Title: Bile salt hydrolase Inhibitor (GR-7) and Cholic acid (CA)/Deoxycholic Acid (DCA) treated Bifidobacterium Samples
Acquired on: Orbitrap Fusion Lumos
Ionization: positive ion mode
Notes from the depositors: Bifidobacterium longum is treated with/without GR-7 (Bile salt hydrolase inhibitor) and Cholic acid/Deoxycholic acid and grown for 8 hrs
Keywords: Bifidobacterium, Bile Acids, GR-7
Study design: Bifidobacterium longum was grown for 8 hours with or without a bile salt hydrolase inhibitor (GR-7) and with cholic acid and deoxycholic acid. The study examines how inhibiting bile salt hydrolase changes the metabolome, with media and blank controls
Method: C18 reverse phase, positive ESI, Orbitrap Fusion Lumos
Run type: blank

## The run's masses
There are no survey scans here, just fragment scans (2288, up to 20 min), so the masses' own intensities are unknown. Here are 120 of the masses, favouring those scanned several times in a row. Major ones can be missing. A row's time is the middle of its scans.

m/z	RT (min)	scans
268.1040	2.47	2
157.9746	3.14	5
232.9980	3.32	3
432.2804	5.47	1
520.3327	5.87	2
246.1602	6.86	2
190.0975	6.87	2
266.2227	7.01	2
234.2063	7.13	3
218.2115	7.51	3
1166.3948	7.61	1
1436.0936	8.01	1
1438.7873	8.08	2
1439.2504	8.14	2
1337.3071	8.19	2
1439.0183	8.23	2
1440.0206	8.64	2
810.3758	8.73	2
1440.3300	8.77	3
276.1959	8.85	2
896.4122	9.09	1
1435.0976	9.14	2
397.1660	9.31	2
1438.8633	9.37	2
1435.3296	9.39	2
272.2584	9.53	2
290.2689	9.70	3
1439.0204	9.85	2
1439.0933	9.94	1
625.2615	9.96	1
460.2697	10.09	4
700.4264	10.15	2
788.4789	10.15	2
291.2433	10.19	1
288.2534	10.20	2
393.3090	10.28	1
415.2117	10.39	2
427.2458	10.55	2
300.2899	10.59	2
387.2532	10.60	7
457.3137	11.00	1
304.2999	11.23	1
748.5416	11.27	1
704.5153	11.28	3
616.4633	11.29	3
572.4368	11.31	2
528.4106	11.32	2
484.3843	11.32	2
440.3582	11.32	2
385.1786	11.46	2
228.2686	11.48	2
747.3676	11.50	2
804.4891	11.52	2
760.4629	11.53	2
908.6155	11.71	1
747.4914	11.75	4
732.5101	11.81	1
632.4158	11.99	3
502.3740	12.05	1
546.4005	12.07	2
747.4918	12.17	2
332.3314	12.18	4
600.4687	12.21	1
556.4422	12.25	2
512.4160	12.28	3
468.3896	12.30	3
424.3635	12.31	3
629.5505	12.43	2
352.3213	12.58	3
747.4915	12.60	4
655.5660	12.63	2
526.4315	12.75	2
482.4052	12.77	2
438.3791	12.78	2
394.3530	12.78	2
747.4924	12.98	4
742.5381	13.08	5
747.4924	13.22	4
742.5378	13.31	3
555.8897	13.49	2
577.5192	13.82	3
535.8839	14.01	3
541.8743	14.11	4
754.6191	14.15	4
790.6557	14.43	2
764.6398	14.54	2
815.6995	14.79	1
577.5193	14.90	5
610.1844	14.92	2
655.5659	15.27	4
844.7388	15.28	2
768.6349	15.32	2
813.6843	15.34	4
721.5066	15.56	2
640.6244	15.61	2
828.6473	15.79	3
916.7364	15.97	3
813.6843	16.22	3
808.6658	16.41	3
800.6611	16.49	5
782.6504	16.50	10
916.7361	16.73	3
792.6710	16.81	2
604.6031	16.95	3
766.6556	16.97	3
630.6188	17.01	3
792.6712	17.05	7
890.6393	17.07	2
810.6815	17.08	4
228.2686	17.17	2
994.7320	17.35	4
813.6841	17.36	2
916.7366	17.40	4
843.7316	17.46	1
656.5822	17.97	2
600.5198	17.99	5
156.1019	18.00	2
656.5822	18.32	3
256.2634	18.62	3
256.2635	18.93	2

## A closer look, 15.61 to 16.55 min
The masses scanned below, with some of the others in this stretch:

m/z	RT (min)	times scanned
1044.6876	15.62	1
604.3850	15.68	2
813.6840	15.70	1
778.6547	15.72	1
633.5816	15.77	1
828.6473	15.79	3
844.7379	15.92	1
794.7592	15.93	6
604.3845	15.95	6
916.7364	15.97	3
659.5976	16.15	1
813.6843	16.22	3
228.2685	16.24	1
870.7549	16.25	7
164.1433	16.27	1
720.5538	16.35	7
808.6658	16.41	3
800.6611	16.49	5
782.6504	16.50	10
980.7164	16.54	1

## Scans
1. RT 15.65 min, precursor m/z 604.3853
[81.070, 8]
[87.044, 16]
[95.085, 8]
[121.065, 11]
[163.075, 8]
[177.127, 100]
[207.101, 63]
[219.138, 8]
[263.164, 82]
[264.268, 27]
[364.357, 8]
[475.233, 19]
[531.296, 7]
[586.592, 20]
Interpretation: Composition C34H54NO8+; not identified further. Class: Benzene and substituted derivatives.
Peaks:
- 531.296 = C30H43O8+ (loss of C4H11N)
- 475.233 = C26H35O8+
- 364.357 = C24H46NO+
- 264.268 = C18H34N+
- 263.164 = C16H23O3+
- 219.138 = C14H19O2+
- 207.101 = C12H15O3+
- 177.127 = C12H17O+
- 163.075 = C10H11O2+
- 121.065 = C8H9O+
- 95.085 = C7H11+
- 87.044 = C4H7O2+
- 81.070 = C6H9+

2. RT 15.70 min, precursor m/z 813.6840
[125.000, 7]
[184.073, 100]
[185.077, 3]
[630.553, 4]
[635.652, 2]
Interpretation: Lipid: SM 42:2;O2 (C47H93N2O6P, [M+H]+).
Peaks:
- 184.073 = C5H15NO4P+
- 125.000 = C2H6O4P+

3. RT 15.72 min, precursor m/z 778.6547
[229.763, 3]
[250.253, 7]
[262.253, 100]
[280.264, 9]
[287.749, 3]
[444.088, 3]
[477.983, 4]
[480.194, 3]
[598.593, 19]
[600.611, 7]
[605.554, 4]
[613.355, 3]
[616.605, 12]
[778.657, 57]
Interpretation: [M+H-H2O]+ of HexCer 41:2;O2, C47H89NO8.
Peaks:
- 778.657 = C47H88NO7+ (precursor)
- 598.593 = C41H76NO+
- 262.253 = C18H32N+
- 250.253 = C17H32N+

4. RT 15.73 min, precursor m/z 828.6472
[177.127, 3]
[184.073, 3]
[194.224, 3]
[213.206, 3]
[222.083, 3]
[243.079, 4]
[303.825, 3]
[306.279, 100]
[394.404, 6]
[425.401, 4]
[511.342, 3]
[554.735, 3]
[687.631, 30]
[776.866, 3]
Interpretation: C47H91NO8P+; most likely C47H90NO8P as [M+H]+. No structure assigned.
Peaks:
- 394.404 = C26H52NO+
- 306.279 = C20H36NO+
Possible structures for C47H90NO8P [M+H]+ (probability):
- CCCCCC=CCC=CCCCCCCCC(=O)NCCOP(=O)(O)OCC(O)COC(=O)CCCCCCCCCCCCCCCCCCCCCCC 13%
- CCCCCC=CCC=CCCCCCCCC(=O)NCCOP(=O)(O)OCC(COCCCCCCCCCCCCCCCCCC)OC(=O)CCCCC 10%
- CCCCCC=CCC=CCCCCCCCC(=O)NCCOP(=O)(O)OCC(COCCCCCCCCCCCCCCCC)OC(=O)CCCCCCC 6%
- something else 71%

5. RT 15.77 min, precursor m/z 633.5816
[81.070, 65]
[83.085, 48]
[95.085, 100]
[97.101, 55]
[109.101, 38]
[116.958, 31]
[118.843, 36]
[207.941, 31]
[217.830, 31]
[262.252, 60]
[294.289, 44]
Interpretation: Composition C41H77O4+; not identified further.
Peaks:
- 109.101 = C8H13+
- 97.101 = C7H13+
- 95.085 = C7H11+
- 83.085 = C6H11+
- 81.070 = C6H9+

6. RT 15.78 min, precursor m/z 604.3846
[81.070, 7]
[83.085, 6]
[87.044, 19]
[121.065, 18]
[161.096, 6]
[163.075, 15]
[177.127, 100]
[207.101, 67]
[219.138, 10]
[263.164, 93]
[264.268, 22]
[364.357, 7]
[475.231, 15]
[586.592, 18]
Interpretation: Composition C34H54NO8+; not identified further. Class: Benzene and substituted derivatives.
Peaks:
- 475.231 = C26H35O8+
- 364.357 = C24H46NO+
- 264.268 = C18H34N+
- 263.164 = C16H23O3+
- 219.138 = C14H19O2+
- 207.101 = C12H15O3+
- 177.127 = C12H17O+
- 163.075 = C10H11O2+
- 161.096 = C11H13O+
- 121.065 = C8H9O+
- 87.044 = C4H7O2+
- 83.085 = C6H11+
- 81.070 = C6H9+

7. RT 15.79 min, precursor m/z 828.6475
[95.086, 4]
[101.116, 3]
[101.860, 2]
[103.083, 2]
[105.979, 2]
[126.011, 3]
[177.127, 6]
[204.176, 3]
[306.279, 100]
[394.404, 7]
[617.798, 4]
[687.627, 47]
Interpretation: [M+H]+ of PE 42:2, C47H90NO8P (rule-based lipid annotation).
Peaks:
- 687.627 = C45H83O4+
- 394.404 = C26H52NO+
- 306.279 = C20H36NO+
- 177.127 = C12H17O+
- 95.086 = C7H11+

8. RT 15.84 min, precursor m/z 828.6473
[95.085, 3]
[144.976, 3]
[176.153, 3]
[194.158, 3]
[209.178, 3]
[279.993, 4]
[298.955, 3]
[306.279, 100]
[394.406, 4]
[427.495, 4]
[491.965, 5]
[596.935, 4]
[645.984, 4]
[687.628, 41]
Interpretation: phosphatidylethanolamine; PE 42:2; C47H90NO8P; [M+H]+.
Peaks:
- 687.628 = C45H83O4+
- 306.279 = C20H36NO+

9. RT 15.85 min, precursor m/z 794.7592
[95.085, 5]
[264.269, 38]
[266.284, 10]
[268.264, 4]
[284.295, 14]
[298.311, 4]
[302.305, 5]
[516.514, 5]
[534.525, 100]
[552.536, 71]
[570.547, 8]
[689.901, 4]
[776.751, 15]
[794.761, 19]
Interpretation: [M+H]+ of C50H99NO5; a weak lead is CCCCCCCCCCCCCCCC(O)C(CO)NC(=O)CC(CCCCCCCCCCCCCC)OC(=O)CCCCCCCCCCCCCC or something close to it. Class: Fatty Acyls.
Peaks:
- 794.761 = C50H100NO5+ (precursor)
- 552.536 = C35H70NO3+
- 534.525 = C35H68NO2+
- 302.305 = C18H40NO2+
- 298.311 = C19H40NO+
- 284.295 = C18H38NO+
- 268.264 = C17H34NO+
- 266.284 = C18H36N+
- 264.269 = C18H34N+
- 95.085 = C7H11+

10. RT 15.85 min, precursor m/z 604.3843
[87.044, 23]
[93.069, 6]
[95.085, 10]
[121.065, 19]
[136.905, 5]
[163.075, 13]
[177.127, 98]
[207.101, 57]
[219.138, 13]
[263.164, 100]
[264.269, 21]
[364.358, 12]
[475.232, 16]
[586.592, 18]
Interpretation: Composition C34H54NO8+; not identified further. Class: Benzene and substituted derivatives.
Peaks:
- 475.232 = C26H35O8+
- 364.358 = C24H46NO+
- 264.269 = C18H34N+
- 263.164 = C16H23O3+
- 219.138 = C14H19O2+
- 207.101 = C12H15O3+
- 177.127 = C12H17O+
- 163.075 = C10H11O2+
- 121.065 = C8H9O+
- 95.085 = C7H11+
- 93.069 = C7H9+
- 87.044 = C4H7O2+

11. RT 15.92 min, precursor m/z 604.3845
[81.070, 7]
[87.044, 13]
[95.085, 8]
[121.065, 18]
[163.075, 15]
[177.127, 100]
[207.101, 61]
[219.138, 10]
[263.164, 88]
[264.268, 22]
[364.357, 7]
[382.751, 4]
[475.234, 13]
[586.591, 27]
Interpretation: Composition C34H54NO8+; not identified further. Class: Benzene and substituted derivatives.
Peaks:
- 364.357 = C24H46NO+
- 264.268 = C18H34N+
- 263.164 = C16H23O3+
- 219.138 = C14H19O2+
- 207.101 = C12H15O3+
- 177.127 = C12H17O+
- 163.075 = C10H11O2+
- 121.065 = C8H9O+
- 95.085 = C7H11+
- 87.044 = C4H7O2+
- 81.070 = C6H9+

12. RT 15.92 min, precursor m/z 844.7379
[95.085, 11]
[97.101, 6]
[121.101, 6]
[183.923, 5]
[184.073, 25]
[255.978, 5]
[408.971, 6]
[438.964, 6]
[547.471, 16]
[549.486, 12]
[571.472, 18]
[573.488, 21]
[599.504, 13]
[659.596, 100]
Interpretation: triacylglycerol; TG 50:4; C53H94O6; [M+NH4]+.
Peaks:
- 659.596 = C43H79O4+
- 599.504 = C39H67O4+
- 573.488 = C37H65O4+
- 571.472 = C37H63O4+
- 549.486 = C35H65O4+
- 547.471 = C35H63O4+
- 121.101 = C9H13+
- 97.101 = C7H13+
- 95.085 = C7H11+

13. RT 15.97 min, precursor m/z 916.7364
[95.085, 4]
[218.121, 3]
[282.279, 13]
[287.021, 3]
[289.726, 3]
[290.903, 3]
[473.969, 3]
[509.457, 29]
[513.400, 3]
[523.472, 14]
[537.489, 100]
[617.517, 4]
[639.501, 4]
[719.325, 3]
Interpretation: Ion formula probably C52H103NO9P+.
Peaks:
- 537.489 = C34H65O4+
- 523.472 = C33H63O4+
- 509.457 = C32H61O4+
- 282.279 = C18H36NO+

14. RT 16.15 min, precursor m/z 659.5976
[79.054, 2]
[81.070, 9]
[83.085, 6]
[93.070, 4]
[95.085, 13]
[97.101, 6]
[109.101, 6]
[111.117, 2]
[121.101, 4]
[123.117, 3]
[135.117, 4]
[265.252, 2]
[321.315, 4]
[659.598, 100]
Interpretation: Ion formula probably C43H79O4+.
Peaks:
- 659.598 = C43H79O4+ (precursor)
- 321.315 = C22H41O+
- 265.252 = C18H33O+
- 135.117 = C10H15+
- 123.117 = C9H15+
- 121.101 = C9H13+
- 111.117 = C8H15+
- 109.101 = C8H13+
- 97.101 = C7H13+
- 95.085 = C7H11+
- 93.070 = C7H9+
- 83.085 = C6H11+
- 81.070 = C6H9+
- 79.054 = C6H7+

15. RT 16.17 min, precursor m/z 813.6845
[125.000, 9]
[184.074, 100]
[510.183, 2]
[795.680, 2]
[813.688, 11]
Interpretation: [M+H]+ of SM 42:2;O2, C47H93N2O6P (rule-based lipid annotation).
Peaks:
- 813.688 = C47H94N2O6P+ (precursor)
- 184.074 = C5H15NO4P+
- 125.000 = C2H6O4P+

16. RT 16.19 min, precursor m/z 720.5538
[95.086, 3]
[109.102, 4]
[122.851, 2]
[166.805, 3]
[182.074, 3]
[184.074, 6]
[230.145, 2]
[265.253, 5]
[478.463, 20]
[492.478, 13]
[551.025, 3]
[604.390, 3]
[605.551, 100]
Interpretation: Composition C39H79NO8P+; not identified further. Class: Glycerophospholipids.
Peaks:
- 265.253 = C18H33O+
- 184.074 = C5H15NO4P+

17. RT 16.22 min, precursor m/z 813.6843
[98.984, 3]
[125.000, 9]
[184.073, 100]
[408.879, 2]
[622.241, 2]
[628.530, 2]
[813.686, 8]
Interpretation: sphingomyelin; SM 42:2;O2; C47H93N2O6P; [M+H]+.
Peaks:
- 813.686 = C47H94N2O6P+ (precursor)
- 184.073 = C5H15NO4P+
- 125.000 = C2H6O4P+

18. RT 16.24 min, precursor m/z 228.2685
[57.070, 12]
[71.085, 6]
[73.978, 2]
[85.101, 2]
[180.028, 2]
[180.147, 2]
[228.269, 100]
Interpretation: Composition C15H34N+; not identified further.
Peaks:
- 228.269 = C15H34N+ (precursor)
- 85.101 = C6H13+
- 71.085 = C5H11+
- 57.070 = C4H9+

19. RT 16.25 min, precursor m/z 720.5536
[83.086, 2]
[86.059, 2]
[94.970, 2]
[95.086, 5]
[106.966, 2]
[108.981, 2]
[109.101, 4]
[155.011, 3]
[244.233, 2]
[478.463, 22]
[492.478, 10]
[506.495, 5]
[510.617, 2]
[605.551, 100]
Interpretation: Composition C39H79NO8P+; not identified further.
Peaks:
- 492.478 = C32H62NO2+
- 95.086 = C7H11+

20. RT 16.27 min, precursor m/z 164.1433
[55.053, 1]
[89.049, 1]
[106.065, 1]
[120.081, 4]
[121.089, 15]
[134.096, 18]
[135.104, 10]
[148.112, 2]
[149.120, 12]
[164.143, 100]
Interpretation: C11H18N+; most likely C11H17N as [M+H]+. No structure assigned.
Peaks:
- 164.143 = C11H18N+ (precursor)
- 149.120 = C10H15N+•
- 148.112 = C10H14N+ (loss of CH4)
- 135.104 = C9H13N+•
- 134.096 = C9H12N+ (loss of C2H6)
- 121.089 = C8H11N+•
- 120.081 = C8H10N+ (loss of C3H8)
- 106.065 = C7H8N+ (loss of C4H10)

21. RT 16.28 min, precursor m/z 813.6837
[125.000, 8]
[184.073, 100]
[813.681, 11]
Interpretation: Fragments are those of a sphingomyelin. Mass fits SM 42:2;O2, C47H93N2O6P, as [M+H]+.
Peaks:
- 813.681 = C47H94N2O6P+ (precursor)
- 184.073 = C5H15NO4P+
- 125.000 = C2H6O4P+

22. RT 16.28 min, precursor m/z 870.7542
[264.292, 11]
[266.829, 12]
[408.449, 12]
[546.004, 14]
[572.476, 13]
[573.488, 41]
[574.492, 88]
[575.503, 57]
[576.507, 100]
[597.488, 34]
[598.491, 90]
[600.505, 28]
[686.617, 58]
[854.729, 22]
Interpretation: triacylglycerol; TG 52:5; C55H96O6; [M+NH4]+.
Peaks:
- 597.488 = C39H65O4+
- 575.503 = C37H67O4+
- 573.488 = C37H65O4+

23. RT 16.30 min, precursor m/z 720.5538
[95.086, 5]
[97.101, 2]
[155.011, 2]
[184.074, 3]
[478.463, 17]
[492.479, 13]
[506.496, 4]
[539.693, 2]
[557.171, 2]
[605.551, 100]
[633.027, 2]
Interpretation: Composition C39H79NO8P+; not identified further.
Peaks:
- 95.086 = C7H11+

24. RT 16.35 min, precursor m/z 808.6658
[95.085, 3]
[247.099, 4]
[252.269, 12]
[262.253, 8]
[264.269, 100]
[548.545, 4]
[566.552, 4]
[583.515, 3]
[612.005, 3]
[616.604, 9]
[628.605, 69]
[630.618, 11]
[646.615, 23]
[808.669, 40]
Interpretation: Lipid: HexCer 18:1;O2/24:2 (C48H89NO8, [M+H]+).
Peaks:
- 808.669 = C48H90NO8+ (precursor)
- 630.618 = C42H80NO2+
- 566.552 = C36H72NO3+
- 264.269 = C18H34N+
- 262.253 = C18H32N+
- 252.269 = C17H34N+

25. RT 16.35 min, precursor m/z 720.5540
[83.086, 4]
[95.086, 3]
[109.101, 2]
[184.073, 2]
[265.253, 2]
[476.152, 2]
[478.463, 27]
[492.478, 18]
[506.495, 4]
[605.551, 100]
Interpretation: Composition C39H79NO8P+; not identified further.
Peaks:
- 492.478 = C32H62NO2+

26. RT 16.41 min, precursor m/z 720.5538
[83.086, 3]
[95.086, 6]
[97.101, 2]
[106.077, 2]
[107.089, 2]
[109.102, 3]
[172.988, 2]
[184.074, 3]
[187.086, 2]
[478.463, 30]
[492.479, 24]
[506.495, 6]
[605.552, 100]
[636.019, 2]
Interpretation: Composition C39H79NO8P+; not identified further.
Peaks:
- 95.086 = C7H11+

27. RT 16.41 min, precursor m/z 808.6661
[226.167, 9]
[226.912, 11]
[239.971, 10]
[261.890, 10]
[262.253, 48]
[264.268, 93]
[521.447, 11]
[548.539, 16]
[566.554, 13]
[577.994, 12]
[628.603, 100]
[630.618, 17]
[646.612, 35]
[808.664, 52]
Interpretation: Level 3: HexCer 42:3;O2 | C48H89NO8 | [M+H]+.
Peaks:
- 808.664 = C48H90NO8+ (precursor)
- 646.612 = C42H80NO3+
- 630.618 = C42H80NO2+
- 628.603 = C42H78NO2+
- 548.539 = C36H70NO2+
- 264.268 = C18H34N+
- 262.253 = C18H32N+

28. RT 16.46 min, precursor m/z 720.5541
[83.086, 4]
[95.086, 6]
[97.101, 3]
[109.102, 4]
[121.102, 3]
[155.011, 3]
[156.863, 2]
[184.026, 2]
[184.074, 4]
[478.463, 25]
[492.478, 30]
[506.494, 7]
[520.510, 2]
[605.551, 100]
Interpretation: Composition C39H79NO8P+; not identified further. Class: Glycerophospholipids.
Peaks:
- 506.494 = C33H64NO2+
- 492.478 = C32H62NO2+
- 95.086 = C7H11+

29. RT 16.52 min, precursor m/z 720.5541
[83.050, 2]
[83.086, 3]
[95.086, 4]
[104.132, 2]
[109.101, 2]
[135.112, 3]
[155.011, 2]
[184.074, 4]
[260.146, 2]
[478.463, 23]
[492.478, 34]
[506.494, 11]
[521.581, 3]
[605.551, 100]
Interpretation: Composition C39H79NO8P+; not identified further.
Peaks:
- 506.494 = C33H64NO2+
- 492.478 = C32H62NO2+
- 478.463 = C31H60NO2+

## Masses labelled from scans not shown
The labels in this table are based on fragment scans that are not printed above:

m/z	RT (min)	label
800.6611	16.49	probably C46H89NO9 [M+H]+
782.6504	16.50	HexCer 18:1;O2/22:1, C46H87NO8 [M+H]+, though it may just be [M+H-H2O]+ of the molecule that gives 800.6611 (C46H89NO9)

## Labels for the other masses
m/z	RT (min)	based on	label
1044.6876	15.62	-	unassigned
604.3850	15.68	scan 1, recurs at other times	C34H54NO8+ (perhaps background, or a peak's tail)
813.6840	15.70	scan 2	SM 42:2;O2, C47H93N2O6P [M+H]+
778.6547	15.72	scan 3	HexCer 41:2;O2, C47H89NO8 [M+H-H2O]+
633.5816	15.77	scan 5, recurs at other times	C41H77O4+ (perhaps background, or a peak's tail)
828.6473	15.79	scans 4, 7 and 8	PE 42:2, C47H90NO8P [M+H]+
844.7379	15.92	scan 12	TG 50:4, C53H94O6 [M+NH4]+
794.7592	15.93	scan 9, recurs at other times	tentatively CCCCCCCCCCCCCCCC(O)C(CO)NC(=O)CC(CCCCCCCCCCCCCC)OC(=O)CCCCCCCCCCCCCC or an isomer, C50H99NO5 [M+H]+ (perhaps background, or a peak's tail)
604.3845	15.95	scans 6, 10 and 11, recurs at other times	C34H54NO8+ (perhaps background, or a peak's tail)
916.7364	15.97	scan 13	tentatively C52H103NO9P+
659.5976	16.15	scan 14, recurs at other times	tentatively C43H79O4+ (perhaps background, or a peak's tail)
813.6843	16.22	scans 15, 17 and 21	SM 42:2;O2, C47H93N2O6P [M+H]+
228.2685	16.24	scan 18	C15H34N+
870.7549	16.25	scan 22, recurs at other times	TG 52:5, C55H96O6 [M+NH4]+ (perhaps background, or a peak's tail)
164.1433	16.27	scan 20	probably C11H17N [M+H]+
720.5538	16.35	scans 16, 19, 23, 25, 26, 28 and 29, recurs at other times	C39H79NO8P+ (perhaps background, or a peak's tail)
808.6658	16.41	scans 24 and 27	HexCer 18:1;O2/24:2, C48H89NO8 [M+H]+
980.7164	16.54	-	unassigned